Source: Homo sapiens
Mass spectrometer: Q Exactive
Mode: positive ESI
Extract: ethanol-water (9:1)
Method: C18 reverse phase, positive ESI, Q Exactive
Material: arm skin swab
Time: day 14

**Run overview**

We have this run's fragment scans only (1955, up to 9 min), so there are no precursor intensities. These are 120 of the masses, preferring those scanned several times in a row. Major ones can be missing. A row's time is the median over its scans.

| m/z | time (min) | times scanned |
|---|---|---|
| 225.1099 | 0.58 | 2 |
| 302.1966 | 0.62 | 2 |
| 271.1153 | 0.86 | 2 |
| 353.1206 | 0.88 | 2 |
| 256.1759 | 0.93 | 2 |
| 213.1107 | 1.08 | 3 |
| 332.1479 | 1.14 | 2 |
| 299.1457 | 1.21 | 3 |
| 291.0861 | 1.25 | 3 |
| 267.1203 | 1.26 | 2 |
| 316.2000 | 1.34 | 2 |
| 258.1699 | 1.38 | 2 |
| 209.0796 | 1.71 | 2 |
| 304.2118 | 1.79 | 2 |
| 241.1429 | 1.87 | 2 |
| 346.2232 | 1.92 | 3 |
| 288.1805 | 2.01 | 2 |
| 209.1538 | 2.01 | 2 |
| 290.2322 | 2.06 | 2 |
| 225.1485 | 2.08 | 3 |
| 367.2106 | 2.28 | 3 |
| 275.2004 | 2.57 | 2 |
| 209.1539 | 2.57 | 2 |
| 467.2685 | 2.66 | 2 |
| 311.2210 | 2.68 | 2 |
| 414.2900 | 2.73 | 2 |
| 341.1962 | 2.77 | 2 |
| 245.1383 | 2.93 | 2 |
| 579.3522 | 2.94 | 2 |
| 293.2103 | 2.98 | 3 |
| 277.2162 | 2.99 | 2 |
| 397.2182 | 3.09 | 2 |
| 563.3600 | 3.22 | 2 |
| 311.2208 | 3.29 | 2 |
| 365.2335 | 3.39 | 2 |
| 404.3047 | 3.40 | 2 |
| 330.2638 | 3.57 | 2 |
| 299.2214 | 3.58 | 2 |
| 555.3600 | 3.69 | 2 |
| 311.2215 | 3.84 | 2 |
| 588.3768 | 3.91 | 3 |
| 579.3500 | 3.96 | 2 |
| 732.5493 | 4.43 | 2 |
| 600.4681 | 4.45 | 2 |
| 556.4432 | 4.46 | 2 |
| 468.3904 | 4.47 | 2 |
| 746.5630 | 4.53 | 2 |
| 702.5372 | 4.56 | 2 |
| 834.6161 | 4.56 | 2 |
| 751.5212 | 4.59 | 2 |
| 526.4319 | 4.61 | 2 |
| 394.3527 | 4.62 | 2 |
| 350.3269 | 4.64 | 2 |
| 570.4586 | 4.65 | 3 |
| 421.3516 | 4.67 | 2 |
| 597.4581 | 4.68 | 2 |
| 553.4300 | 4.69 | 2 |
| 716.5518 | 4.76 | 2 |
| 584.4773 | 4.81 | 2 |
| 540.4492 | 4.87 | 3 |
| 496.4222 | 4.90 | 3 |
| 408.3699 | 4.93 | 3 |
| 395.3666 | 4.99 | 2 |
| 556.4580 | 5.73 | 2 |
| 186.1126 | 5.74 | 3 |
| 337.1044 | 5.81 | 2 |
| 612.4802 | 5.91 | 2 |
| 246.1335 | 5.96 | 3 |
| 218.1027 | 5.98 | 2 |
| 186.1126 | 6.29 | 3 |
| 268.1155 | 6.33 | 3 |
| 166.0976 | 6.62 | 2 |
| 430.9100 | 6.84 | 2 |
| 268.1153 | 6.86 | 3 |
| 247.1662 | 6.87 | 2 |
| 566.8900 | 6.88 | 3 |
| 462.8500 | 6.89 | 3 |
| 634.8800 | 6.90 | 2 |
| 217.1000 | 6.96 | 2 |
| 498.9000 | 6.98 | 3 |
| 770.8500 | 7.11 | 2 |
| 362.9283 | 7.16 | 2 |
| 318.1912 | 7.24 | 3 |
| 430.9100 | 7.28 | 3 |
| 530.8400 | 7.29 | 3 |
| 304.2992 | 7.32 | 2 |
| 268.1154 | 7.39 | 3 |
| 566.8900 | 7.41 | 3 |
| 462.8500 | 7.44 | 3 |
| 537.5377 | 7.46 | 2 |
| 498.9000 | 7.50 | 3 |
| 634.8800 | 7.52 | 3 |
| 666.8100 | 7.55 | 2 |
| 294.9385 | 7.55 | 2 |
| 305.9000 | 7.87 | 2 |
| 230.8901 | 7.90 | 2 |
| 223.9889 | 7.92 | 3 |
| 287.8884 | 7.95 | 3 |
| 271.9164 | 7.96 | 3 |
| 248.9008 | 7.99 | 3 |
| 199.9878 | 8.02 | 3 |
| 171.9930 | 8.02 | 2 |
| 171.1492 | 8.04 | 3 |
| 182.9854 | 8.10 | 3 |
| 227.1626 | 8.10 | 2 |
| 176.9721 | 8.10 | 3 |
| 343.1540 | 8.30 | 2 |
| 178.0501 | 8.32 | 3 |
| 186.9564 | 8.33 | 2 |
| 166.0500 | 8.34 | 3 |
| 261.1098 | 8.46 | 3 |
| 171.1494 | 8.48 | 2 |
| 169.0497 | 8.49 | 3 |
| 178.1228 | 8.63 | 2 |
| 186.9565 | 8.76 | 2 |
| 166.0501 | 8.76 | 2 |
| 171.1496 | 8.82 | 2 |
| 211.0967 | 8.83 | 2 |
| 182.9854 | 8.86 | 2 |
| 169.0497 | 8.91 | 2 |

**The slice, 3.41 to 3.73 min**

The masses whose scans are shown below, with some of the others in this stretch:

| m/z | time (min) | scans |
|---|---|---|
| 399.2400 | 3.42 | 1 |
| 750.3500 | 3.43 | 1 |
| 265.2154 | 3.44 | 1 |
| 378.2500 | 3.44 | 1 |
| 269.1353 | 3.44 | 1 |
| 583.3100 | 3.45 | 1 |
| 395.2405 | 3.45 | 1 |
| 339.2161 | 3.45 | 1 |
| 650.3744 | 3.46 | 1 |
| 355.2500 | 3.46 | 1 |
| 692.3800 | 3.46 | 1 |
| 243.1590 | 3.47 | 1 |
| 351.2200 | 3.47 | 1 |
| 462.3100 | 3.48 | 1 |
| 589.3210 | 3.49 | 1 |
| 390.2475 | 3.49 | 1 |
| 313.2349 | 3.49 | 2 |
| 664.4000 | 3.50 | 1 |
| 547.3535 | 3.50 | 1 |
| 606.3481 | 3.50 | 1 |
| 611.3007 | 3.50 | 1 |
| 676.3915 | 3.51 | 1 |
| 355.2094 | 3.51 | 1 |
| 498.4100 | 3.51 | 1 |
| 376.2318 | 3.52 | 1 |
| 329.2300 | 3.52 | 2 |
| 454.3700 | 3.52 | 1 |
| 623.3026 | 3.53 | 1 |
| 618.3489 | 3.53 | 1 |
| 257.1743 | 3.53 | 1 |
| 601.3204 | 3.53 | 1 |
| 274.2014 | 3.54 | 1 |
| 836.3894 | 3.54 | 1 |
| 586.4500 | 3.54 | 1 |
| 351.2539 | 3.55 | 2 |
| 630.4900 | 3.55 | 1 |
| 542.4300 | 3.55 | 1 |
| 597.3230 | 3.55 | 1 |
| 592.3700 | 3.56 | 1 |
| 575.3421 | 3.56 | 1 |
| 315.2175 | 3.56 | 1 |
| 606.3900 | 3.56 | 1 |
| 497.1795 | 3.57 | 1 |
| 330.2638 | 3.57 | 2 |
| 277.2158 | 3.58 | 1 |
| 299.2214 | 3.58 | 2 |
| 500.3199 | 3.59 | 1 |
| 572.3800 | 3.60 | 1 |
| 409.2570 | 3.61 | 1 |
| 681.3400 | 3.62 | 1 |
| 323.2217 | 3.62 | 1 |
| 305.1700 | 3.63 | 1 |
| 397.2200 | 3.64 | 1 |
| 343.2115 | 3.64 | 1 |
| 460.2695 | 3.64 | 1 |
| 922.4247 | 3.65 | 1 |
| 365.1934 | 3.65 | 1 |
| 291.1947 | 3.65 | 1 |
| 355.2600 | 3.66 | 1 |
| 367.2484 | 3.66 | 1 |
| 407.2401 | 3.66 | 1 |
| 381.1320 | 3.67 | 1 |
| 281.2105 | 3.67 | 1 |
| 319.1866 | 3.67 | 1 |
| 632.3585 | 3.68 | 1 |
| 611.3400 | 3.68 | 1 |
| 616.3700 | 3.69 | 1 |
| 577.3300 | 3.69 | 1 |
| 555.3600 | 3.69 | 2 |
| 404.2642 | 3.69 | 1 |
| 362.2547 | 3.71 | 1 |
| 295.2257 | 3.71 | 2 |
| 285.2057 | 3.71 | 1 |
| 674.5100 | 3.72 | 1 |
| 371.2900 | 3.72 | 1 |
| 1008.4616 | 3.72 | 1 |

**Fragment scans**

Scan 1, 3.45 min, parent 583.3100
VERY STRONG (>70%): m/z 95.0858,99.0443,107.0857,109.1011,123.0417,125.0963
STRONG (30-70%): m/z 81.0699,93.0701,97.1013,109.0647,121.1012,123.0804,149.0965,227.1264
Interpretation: Best ion formula, uncertain: C28H48NaO11+.
Peak formulas, by exact mass: m/z 81.0699 C6H9+; m/z 93.0701 C7H9+; m/z 95.0858 C7H11+; m/z 97.1013 C7H13+; m/z 99.0443 C5H7O2+; m/z 107.0857 C8H11+; m/z 109.0647 C7H9O+; m/z 109.1011 C8H13+; m/z 123.0417 C5H8NaO2+; m/z 149.0965 C10H13O+

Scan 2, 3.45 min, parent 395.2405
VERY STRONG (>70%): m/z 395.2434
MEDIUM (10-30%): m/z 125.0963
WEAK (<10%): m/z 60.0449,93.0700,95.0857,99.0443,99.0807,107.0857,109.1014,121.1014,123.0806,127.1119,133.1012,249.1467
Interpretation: Best ion formula, uncertain: C20H36NaO6+. Another ion of the same compound would help confirm this.
Peak formulas, by exact mass: m/z 93.0700 C7H9+; m/z 95.0857 C7H11+; m/z 99.0443 C5H7O2+; m/z 99.0807 C6H11O+; m/z 107.0857 C8H11+; m/z 109.1014 C8H13+; m/z 127.1119 C8H15O+; m/z 133.1012 C10H13+; m/z 249.1467 C13H22NaO3+ loss of C7H14O3; m/z 395.2434 precursor

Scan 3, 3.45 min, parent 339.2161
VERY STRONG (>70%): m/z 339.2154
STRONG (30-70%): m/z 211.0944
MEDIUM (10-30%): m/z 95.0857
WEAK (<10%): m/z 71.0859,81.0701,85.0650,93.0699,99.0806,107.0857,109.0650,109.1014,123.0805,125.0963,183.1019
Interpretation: Best ion formula, uncertain: C19H31O5+.
Peak formulas, by exact mass: m/z 71.0859 C5H11+; m/z 81.0701 C6H9+; m/z 85.0650 C5H9O+; m/z 93.0699 C7H9+; m/z 95.0857 C7H11+; m/z 99.0806 C6H11O+; m/z 107.0857 C8H11+; m/z 109.0650 C7H9O+; m/z 109.1014 C8H13+; m/z 183.1019 C10H15O3+ loss of C9H16O2; m/z 339.2154 precursor

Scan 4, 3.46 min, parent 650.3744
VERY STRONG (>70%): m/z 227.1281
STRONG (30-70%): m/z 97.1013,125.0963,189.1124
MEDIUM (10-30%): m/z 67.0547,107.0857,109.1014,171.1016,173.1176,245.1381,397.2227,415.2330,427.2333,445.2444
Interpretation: Best ion formula, uncertain: C31H56NO13+.
Peak formulas, by exact mass: m/z 67.0547 C5H7+; m/z 97.1013 C7H13+; m/z 107.0857 C8H11+; m/z 109.1014 C8H13+; m/z 171.1016 C9H15O3+; m/z 173.1176 C9H17O3+; m/z 189.1124 C9H17O4+; m/z 227.1281 C12H19O4+; m/z 245.1381 C12H21O5+; m/z 397.2227 C21H33O7+; m/z 415.2330 C21H35O8+; m/z 427.2333 C22H35O8+; m/z 445.2444 C22H37O9+

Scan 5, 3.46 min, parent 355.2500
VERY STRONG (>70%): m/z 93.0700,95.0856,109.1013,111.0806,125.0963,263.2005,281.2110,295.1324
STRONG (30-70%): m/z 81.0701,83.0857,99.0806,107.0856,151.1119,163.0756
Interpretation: Best ion formula, uncertain: C20H35O5+.
Peak formulas, by exact mass: m/z 81.0701 C6H9+; m/z 83.0857 C6H11+; m/z 93.0700 C7H9+; m/z 95.0856 C7H11+; m/z 99.0806 C6H11O+; m/z 107.0856 C8H11+; m/z 109.1013 C8H13+; m/z 111.0806 C7H11O+; m/z 151.1119 C10H15O+; m/z 163.0756 C10H11O2+; m/z 263.2005 C17H27O2+ loss of C3H8O3; m/z 281.2110 C17H29O3+ loss of C3H6O2

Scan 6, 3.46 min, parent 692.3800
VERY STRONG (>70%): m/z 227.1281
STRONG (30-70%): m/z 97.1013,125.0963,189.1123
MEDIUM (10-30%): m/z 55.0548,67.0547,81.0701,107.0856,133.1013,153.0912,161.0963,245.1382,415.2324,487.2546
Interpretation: Low-mass fragments fit 133.1013 C10H13+, 107.0856 C8H11+, 97.1013 C7H13+, 81.0701 C6H9+, 67.0547 C5H7+, 55.0548 C4H7+. Formula candidates: C40H54NO9+, score 0.10.

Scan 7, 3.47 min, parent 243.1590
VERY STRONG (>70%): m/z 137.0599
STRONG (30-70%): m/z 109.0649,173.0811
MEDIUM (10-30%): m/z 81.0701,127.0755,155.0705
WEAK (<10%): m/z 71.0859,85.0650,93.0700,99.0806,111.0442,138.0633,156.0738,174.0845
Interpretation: Ion C13H23O4+, likely [M+H]+ of C13H22O4; structure open.
Peak formulas, by exact mass: m/z 81.0701 C6H9+ loss of C7H14O4; m/z 93.0700 C7H9+ loss of C6H14O4; m/z 109.0649 C7H9O+ loss of C6H14O3; m/z 111.0442 C6H7O2+ loss of C7H16O2; m/z 127.0755 C7H11O2+ loss of C6H12O2; m/z 155.0705 C8H11O3+ loss of C5H12O; m/z 173.0811 C8H13O4+ loss of C5H10

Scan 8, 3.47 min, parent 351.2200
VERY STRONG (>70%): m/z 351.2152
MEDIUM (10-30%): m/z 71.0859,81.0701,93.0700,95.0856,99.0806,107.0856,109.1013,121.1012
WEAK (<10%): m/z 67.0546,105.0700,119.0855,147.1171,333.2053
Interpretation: Low-mass fragments fit 147.1171 C11H15+, 119.0855 C9H11+, 109.1013 C8H13+, 107.0856 C8H11+, 105.0700 C8H9+, 95.0856 C7H11+, 93.0700 C7H9+, 81.0701 C6H9+, 71.0859 C5H11+, 67.0546 C5H7+. Formula candidates: C17H35O5S+, score 0.12.

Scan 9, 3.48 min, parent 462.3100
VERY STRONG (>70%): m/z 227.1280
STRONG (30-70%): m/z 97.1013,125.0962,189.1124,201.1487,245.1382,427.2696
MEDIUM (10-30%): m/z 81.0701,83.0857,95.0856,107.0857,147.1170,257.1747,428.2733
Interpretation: Ion C23H44NO8+, likely [M+NH4]+ of C23H40O8; structure open.
Peak formulas, by exact mass: m/z 81.0701 C6H9+; m/z 83.0857 C6H11+; m/z 95.0856 C7H11+; m/z 97.1013 C7H13+; m/z 107.0857 C8H11+; m/z 147.1170 C11H15+; m/z 189.1124 C9H17O4+; m/z 201.1487 C11H21O3+; m/z 227.1280 C12H19O4+; m/z 245.1382 C12H21O5+; m/z 257.1747 C14H25O4+; m/z 427.2696 C23H39O7+ loss of H2O + NH3

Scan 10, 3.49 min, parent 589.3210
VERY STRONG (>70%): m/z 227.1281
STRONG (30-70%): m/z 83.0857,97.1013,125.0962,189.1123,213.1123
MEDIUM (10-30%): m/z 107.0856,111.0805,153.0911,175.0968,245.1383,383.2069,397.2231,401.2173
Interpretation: Best ion formula, uncertain: C29H49O12+.
Peak formulas, by exact mass: m/z 83.0857 C6H11+; m/z 97.1013 C7H13+; m/z 107.0856 C8H11+; m/z 111.0805 C7H11O+; m/z 153.0911 C9H13O2+; m/z 175.0968 C8H15O4+; m/z 189.1123 C9H17O4+; m/z 213.1123 C11H17O4+; m/z 227.1281 C12H19O4+; m/z 245.1383 C12H21O5+; m/z 383.2069 C20H31O7+; m/z 397.2231 C21H33O7+ loss of C8H16O5; m/z 401.2173 C20H33O8+ loss of C9H16O4

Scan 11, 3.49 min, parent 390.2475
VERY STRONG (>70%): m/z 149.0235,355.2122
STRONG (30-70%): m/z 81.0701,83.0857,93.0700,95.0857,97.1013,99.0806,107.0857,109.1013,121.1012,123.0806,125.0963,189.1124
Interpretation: Best ion formula, uncertain: C19H36NO7+. Another ion of the same compound would help confirm this.
Peak formulas, by exact mass: m/z 81.0701 C6H9+; m/z 83.0857 C6H11+; m/z 93.0700 C7H9+; m/z 95.0857 C7H11+; m/z 97.1013 C7H13+; m/z 99.0806 C6H11O+; m/z 107.0857 C8H11+; m/z 109.1013 C8H13+; m/z 149.0235 C8H5O3+; m/z 189.1124 C9H17O4+; m/z 355.2122 C19H31O6+ loss of H2O + NH3

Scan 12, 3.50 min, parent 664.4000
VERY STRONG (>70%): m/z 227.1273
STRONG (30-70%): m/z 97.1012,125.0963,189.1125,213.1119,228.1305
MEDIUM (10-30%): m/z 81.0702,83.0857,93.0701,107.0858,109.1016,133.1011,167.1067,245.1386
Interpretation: Low-mass fragments fit 133.1011 C10H13+, 109.1016 C8H13+, 107.0858 C8H11+, 97.1012 C7H13+, 93.0701 C7H9+, 83.0857 C6H11+, 81.0702 C6H9+. Formula candidates: C43H54NO5+, score 0.13.

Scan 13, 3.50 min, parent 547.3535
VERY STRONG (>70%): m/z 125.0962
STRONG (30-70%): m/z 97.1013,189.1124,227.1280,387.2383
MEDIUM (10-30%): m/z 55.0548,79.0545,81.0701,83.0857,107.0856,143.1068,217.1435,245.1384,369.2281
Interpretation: Low-mass fragments fit 107.0856 C8H11+, 97.1013 C7H13+, 83.0857 C6H11+, 81.0701 C6H9+, 79.0545 C6H7+, 55.0548 C4H7+. Formula candidates: C34H47N2O4+, score 0.17.

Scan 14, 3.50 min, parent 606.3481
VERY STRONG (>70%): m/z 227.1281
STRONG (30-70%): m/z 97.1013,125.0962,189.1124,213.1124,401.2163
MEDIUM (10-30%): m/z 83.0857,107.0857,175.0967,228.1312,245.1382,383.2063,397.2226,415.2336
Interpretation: Best ion formula, uncertain: C29H52NO12+.
Peak formulas, by exact mass: m/z 83.0857 C6H11+; m/z 97.1013 C7H13+; m/z 107.0857 C8H11+; m/z 175.0967 C8H15O4+; m/z 189.1124 C9H17O4+; m/z 213.1124 C11H17O4+; m/z 227.1281 C12H19O4+; m/z 245.1382 C12H21O5+; m/z 383.2063 C20H31O7+; m/z 397.2226 C21H33O7+; m/z 401.2163 C20H33O8+; m/z 415.2336 C21H35O8+ loss of C8H17NO4

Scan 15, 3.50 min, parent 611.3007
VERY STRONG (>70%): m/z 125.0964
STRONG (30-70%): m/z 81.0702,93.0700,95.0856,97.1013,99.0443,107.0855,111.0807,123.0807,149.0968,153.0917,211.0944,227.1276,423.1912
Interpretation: Best ion formula, uncertain: C29H48NaO12+.
Peak formulas, by exact mass: m/z 81.0702 C6H9+; m/z 93.0700 C7H9+; m/z 95.0856 C7H11+; m/z 97.1013 C7H13+; m/z 99.0443 C5H7O2+; m/z 107.0855 C8H11+; m/z 111.0807 C7H11O+; m/z 149.0968 C10H13O+; m/z 153.0917 C9H13O2+; m/z 211.0944 C9H16NaO4+; m/z 227.1276 C12H19O4+

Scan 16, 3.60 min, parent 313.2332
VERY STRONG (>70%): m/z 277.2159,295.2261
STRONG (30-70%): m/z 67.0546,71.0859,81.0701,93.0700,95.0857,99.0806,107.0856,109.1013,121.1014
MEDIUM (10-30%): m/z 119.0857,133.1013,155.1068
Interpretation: Low-mass fragments fit 109.1013 C8H13+, 107.0856 C8H11+, 95.0857 C7H11+, 93.0700 C7H9+, 81.0701 C6H9+, 71.0859 C5H11+, 67.0546 C5H7+.

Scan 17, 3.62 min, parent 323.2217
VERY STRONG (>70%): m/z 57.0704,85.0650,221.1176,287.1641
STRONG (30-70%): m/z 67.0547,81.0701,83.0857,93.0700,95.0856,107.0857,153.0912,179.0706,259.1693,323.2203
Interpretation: Best ion formula, uncertain: C19H31O4+.
Peak formulas, by exact mass: m/z 57.0704 C4H9+; m/z 67.0547 C5H7+; m/z 81.0701 C6H9+; m/z 83.0857 C6H11+; m/z 85.0650 C5H9O+; m/z 93.0700 C7H9+; m/z 95.0856 C7H11+; m/z 107.0857 C8H11+; m/z 153.0912 C9H13O2+ loss of C10H18O2; m/z 179.0706 C10H11O3+ loss of C9H20O; m/z 221.1176 C13H17O3+ loss of C6H14O; m/z 259.1693 C17H23O2+; m/z 323.2203 precursor

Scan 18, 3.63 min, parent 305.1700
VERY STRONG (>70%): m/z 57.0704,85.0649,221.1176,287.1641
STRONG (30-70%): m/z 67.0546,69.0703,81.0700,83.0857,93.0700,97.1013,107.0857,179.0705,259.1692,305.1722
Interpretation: Best ion formula, uncertain: C16H26NaO4+. Another ion of the same compound would help confirm this.
Peak formulas, by exact mass: m/z 57.0704 C4H9+; m/z 67.0546 C5H7+; m/z 69.0703 C5H9+; m/z 81.0700 C6H9+; m/z 83.0857 C6H11+; m/z 85.0649 C5H9O+; m/z 93.0700 C7H9+; m/z 97.1013 C7H13+; m/z 107.0857 C8H11+ loss of C8H15NaO4; m/z 179.0705 C10H11O3+; m/z 221.1176 C13H17O3+; m/z 287.1641 C16H24NaO3+ loss of H2O; m/z 305.1722 precursor

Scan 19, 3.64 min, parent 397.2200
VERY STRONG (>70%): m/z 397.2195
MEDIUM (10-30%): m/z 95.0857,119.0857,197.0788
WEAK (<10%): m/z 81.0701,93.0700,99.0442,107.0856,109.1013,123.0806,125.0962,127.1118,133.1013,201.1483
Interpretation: Best ion formula, uncertain: C19H34NaO7+. Another ion of the same compound would help confirm this.
Peak formulas, by exact mass: m/z 81.0701 C6H9+; m/z 93.0700 C7H9+; m/z 95.0857 C7H11+; m/z 99.0442 C5H7O2+; m/z 107.0856 C8H11+; m/z 109.1013 C8H13+; m/z 119.0857 C9H11+; m/z 127.1118 C8H15O+; m/z 133.1013 C10H13+; m/z 197.0788 C8H14NaO4+; m/z 201.1483 C11H21O3+ loss of C8H13NaO4; m/z 397.2195 precursor

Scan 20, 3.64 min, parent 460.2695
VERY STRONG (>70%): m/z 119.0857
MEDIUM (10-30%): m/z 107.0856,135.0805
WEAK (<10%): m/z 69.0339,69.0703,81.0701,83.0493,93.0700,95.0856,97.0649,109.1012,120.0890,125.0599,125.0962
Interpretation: Best formula C25H35N5O2 as [M+Na]+; not identified further.
Peak formulas, by exact mass: m/z 69.0339 C4H5O+; m/z 69.0703 C5H9+; m/z 81.0701 C6H9+; m/z 83.0493 C5H7O+; m/z 93.0700 C7H9+; m/z 95.0856 C7H11+; m/z 97.0649 C6H9O+; m/z 107.0856 C8H11+; m/z 109.1012 C8H13+; m/z 119.0857 C9H11+; m/z 125.0599 C7H9O2+; m/z 135.0805 C9H11O+

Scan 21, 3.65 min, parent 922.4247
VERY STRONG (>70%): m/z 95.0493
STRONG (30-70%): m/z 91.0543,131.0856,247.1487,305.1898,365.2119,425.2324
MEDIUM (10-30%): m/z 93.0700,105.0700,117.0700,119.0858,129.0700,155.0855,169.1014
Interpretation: Low-mass fragments fit 169.1014 C13H13+, 155.0855 C12H11+, 131.0856 C10H11+, 129.0700 C10H9+, 119.0858 C9H11+, 117.0700 C9H9+, 105.0700 C8H9+, 93.0700 C7H9+, 91.0543 C7H7+.

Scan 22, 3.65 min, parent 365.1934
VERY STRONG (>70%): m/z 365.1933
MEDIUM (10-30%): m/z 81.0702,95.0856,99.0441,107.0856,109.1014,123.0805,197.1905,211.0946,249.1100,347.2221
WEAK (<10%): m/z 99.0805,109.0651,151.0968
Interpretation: Ion C18H30NaO6+, likely [M+Na]+ of C18H30O6; structure open.
Peak formulas, by exact mass: m/z 81.0702 C6H9+; m/z 95.0856 C7H11+; m/z 99.0441 C5H7O2+; m/z 99.0805 C6H11O+; m/z 107.0856 C8H11+; m/z 109.0651 C7H9O+; m/z 109.1014 C8H13+; m/z 151.0968 C6H15O4+; m/z 197.1905 C13H25O+ loss of C5H5NaO5; m/z 211.0946 C9H16NaO4+ loss of C9H14O2; m/z 249.1100 C12H18NaO4+ loss of C6H12O2; m/z 365.1933 precursor

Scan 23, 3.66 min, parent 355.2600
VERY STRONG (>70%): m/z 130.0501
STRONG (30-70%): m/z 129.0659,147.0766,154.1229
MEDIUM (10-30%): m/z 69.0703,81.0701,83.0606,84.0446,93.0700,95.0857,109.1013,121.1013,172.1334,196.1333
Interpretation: Likely the lipid FA 14:1 amide of glutamine (C19H34N2O4, [M+H]+).
Peak formulas, by exact mass: m/z 69.0703 C5H9+; m/z 81.0701 C6H9+; m/z 83.0606 C4H7N2+; m/z 84.0446 C4H6NO+; m/z 93.0700 C7H9+; m/z 95.0857 C7H11+; m/z 109.1013 C8H13+; m/z 129.0659 C5H9N2O2+; m/z 130.0501 C5H8NO3+; m/z 147.0766 C5H11N2O3+; m/z 154.1229 C9H16NO+; m/z 172.1334 C9H18NO2+ loss of C10H17NO2; m/z 196.1333 C11H18NO2+ loss of C8H17NO2

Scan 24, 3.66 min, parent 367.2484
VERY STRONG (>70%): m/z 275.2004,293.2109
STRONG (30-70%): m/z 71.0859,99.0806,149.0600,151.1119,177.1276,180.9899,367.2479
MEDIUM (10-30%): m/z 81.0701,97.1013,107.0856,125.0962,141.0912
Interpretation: Ion C21H35O5+, likely [M+H]+ of C21H34O5; structure open.
Peak formulas, by exact mass: m/z 71.0859 C5H11+; m/z 81.0701 C6H9+; m/z 97.1013 C7H13+; m/z 99.0806 C6H11O+; m/z 107.0856 C8H11+; m/z 141.0912 C8H13O2+; m/z 149.0600 C9H9O2+; m/z 151.1119 C10H15O+; m/z 177.1276 C12H17O+ loss of C9H18O4; m/z 275.2004 C18H27O2+ loss of C3H8O3; m/z 293.2109 C18H29O3+ loss of C3H6O2; m/z 367.2479 precursor

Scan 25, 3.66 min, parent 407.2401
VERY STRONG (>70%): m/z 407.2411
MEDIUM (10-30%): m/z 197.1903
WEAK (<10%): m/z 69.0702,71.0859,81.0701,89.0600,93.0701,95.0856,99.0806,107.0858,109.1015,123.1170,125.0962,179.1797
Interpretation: Best ion formula, uncertain: C21H36NaO6+.
Peak formulas, by exact mass: m/z 69.0702 C5H9+; m/z 71.0859 C5H11+; m/z 81.0701 C6H9+; m/z 93.0701 C7H9+; m/z 95.0856 C7H11+; m/z 99.0806 C6H11O+; m/z 107.0858 C8H11+; m/z 109.1015 C8H13+; m/z 123.1170 C9H15+; m/z 179.1797 C13H23+; m/z 197.1903 C13H25O+; m/z 407.2411 precursor

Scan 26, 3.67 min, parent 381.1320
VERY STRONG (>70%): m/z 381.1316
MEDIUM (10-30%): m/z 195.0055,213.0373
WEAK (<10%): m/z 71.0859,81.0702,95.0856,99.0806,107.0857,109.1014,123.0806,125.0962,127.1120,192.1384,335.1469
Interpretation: Ion C20H22NaO6+, likely [M+Na]+ of C20H22O6; structure open.
Peak formulas, by exact mass: m/z 71.0859 C5H11+; m/z 81.0702 C6H9+; m/z 95.0856 C7H11+; m/z 99.0806 C6H11O+; m/z 107.0857 C8H11+; m/z 109.1014 C8H13+; m/z 127.1120 C8H15O+; m/z 213.0373 C7H10NaO6+ loss of C13H12; m/z 381.1316 precursor
Candidates for C20H22O6 [M+Na]+, with the chance of each: Triethylene glycol dibenzoate, O=C(OCCOCCOCCOC(=O)c1ccccc1)c1ccccc1: 0.26; O=Cc1ccccc1OCCOCCOCCOc1ccccc1C=O: 0.03; something else: 0.71

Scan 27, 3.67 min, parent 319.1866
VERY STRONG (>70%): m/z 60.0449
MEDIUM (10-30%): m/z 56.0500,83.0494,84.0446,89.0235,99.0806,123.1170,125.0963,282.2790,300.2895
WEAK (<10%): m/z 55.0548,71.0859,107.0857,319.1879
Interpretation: Best ion formula, uncertain: C17H28NaO4+. Some main peaks are unassigned, so the spectrum may be mixed.

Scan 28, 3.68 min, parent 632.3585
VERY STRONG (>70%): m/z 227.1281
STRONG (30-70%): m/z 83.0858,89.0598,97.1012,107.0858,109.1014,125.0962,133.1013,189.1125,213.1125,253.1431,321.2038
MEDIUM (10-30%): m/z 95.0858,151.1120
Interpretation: Low-mass fragments fit 133.1013 C10H13+, 109.1014 C8H13+, 107.0858 C8H11+, 97.1012 C7H13+, 95.0858 C7H11+, 89.0598 C4H9O2+, 83.0858 C6H11+.

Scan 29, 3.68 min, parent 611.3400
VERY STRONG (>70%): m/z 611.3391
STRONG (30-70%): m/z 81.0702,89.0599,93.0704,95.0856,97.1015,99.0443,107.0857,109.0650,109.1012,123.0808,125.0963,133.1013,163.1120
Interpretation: Best ion formula, uncertain: C30H52NaO11+. Another ion of the same compound would help confirm this.
Peak formulas, by exact mass: m/z 81.0702 C6H9+; m/z 89.0599 C4H9O2+; m/z 93.0704 C7H9+; m/z 95.0856 C7H11+; m/z 97.1015 C7H13+; m/z 99.0443 C5H7O2+; m/z 107.0857 C8H11+; m/z 109.0650 C7H9O+; m/z 109.1012 C8H13+; m/z 133.1013 C10H13+; m/z 163.1120 C11H15O+; m/z 611.3391 precursor

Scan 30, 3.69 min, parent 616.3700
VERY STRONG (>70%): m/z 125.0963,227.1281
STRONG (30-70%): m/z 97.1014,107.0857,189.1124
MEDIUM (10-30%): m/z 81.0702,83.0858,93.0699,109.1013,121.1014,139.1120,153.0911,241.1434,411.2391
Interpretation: Best ion formula, uncertain: C31H54NO11+.
Peak formulas, by exact mass: m/z 81.0702 C6H9+; m/z 83.0858 C6H11+; m/z 93.0699 C7H9+; m/z 97.1014 C7H13+; m/z 107.0857 C8H11+; m/z 109.1013 C8H13+; m/z 139.1120 C9H15O+; m/z 153.0911 C9H13O2+; m/z 189.1124 C9H17O4+; m/z 227.1281 C12H19O4+; m/z 241.1434 C13H21O4+; m/z 411.2391 C22H35O7+

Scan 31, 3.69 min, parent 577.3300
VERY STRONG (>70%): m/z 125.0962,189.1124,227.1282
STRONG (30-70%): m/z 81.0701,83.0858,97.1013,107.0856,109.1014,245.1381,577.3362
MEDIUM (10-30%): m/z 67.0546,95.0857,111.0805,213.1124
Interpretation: Low-mass fragments fit 109.1014 C8H13+, 107.0856 C8H11+, 97.1013 C7H13+, 95.0857 C7H11+, 83.0858 C6H11+, 81.0701 C6H9+, 67.0546 C5H7+.

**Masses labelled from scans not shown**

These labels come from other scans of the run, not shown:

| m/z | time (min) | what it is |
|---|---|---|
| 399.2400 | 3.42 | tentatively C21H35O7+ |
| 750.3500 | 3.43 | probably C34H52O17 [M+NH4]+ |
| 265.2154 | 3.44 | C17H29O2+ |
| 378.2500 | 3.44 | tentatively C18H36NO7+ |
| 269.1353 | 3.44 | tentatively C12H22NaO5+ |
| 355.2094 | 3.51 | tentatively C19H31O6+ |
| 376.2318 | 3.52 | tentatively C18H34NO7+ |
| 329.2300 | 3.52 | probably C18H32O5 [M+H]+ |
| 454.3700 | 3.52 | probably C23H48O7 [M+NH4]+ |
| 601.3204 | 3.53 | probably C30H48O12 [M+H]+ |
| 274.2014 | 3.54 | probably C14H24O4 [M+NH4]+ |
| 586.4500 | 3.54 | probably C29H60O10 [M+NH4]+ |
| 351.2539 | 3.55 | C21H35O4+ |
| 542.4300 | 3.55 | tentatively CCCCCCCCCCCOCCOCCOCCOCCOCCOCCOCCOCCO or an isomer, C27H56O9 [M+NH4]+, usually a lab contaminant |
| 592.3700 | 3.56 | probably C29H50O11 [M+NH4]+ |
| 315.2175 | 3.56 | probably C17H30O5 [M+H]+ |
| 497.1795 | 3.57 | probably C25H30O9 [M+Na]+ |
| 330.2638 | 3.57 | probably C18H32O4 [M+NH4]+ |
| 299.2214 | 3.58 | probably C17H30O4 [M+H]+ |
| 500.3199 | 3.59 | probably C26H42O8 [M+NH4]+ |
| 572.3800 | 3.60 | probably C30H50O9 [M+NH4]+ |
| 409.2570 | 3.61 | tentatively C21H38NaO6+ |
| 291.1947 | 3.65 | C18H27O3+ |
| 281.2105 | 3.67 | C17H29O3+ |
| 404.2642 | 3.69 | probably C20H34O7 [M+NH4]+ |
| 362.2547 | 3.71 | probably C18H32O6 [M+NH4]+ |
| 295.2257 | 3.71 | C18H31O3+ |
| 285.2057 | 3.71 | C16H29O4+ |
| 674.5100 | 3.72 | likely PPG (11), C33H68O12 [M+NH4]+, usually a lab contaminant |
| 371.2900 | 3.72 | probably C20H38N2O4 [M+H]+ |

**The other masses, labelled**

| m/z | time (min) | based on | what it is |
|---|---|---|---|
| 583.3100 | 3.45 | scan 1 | tentatively C28H48NaO11+ |
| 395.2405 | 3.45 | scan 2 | tentatively C20H36NaO6+ |
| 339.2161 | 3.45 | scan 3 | tentatively C19H31O5+ |
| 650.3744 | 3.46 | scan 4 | tentatively C31H56NO13+ |
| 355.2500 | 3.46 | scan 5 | tentatively C20H35O5+ |
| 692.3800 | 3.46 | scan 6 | unlabelled |
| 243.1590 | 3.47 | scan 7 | probably C13H22O4 [M+H]+ |
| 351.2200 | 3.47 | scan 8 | unlabelled |
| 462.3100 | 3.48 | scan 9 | probably C23H40O8 [M+NH4]+ |
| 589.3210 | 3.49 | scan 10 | tentatively C29H49O12+ |
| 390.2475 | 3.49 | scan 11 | tentatively C19H36NO7+ |
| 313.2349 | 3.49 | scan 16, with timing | probably [M+H]+ of the molecule that gives 330.2638 (C18H32O4) |
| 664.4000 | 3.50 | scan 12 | unlabelled |
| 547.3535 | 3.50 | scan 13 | unlabelled |
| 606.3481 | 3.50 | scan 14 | tentatively C29H52NO12+ |
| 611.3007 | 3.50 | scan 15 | tentatively C29H48NaO12+ |
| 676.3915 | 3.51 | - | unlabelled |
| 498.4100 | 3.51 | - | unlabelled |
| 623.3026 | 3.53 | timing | probably [M+Na]+ of the molecule that gives 601.3204 (C30H48O12) |
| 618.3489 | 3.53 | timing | probably [M+NH4]+ of the molecule that gives 601.3204 (C30H48O12) |
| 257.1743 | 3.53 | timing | probably [M+H]+ of the molecule that gives 274.2014 (C14H24O4) |
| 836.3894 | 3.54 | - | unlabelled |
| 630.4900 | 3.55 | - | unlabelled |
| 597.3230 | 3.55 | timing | probably [M+Na]+ of the molecule that gives 592.3700 (C29H50O11) |
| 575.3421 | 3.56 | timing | probably [M+H]+ of the molecule that gives 592.3700 (C29H50O11) |
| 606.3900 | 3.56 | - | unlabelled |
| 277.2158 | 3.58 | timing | probably [M+H-2H2O]+ of the molecule that gives 330.2638 (C18H32O4) |
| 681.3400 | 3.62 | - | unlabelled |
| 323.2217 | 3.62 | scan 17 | tentatively C19H31O4+ |
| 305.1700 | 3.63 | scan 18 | tentatively C16H26NaO4+ |
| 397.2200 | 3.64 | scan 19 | tentatively C19H34NaO7+ |
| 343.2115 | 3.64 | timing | probably [M+H]+ of the molecule that gives 365.1934 (C18H30O6) |
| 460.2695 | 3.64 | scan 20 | probably C25H35N5O2 [M+Na]+ |
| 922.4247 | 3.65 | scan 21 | unlabelled |
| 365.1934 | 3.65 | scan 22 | probably C18H30O6 [M+Na]+ |
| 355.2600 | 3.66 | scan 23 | likely FA 14:1 amide of glutamine, C19H34N2O4 [M+H]+ |
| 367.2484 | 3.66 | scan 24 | probably C21H34O5 [M+H]+ |
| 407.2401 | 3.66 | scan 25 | tentatively C21H36NaO6+ |
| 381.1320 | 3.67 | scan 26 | probably C20H22O6 [M+Na]+ |
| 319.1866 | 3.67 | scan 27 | tentatively C17H28NaO4+ (the spectrum may be mixed) |
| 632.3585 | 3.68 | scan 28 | unlabelled |
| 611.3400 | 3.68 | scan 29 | tentatively C30H52NaO11+ |
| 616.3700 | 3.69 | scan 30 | tentatively C31H54NO11+ |
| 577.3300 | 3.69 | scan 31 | unlabelled |
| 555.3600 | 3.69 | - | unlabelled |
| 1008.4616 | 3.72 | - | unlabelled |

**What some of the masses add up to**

- At 3.53 min, 3 masses probably come from one molecule, C30H48O12: 601.3204 [M+H]+, 623.3026 [M+Na]+ and 618.3489 [M+NH4]+.
- At 3.54 min, 2 masses probably come from one molecule, C14H24O4: 274.2014 [M+NH4]+ and 257.1743 [M+H]+.
- At 3.56 min, 3 masses probably come from one molecule, C29H50O11: 592.3700 [M+NH4]+, 575.3421 [M+H]+ and 597.3230 [M+Na]+.
- At 3.57 min, 3 masses probably come from one molecule, C18H32O4: 330.2638 [M+NH4]+, 313.2349 [M+H]+ and 277.2158 [M+H-2H2O]+.
- At 3.65 min, 2 masses probably come from one molecule, C18H30O6: 365.1934 [M+Na]+ and 343.2115 [M+H]+.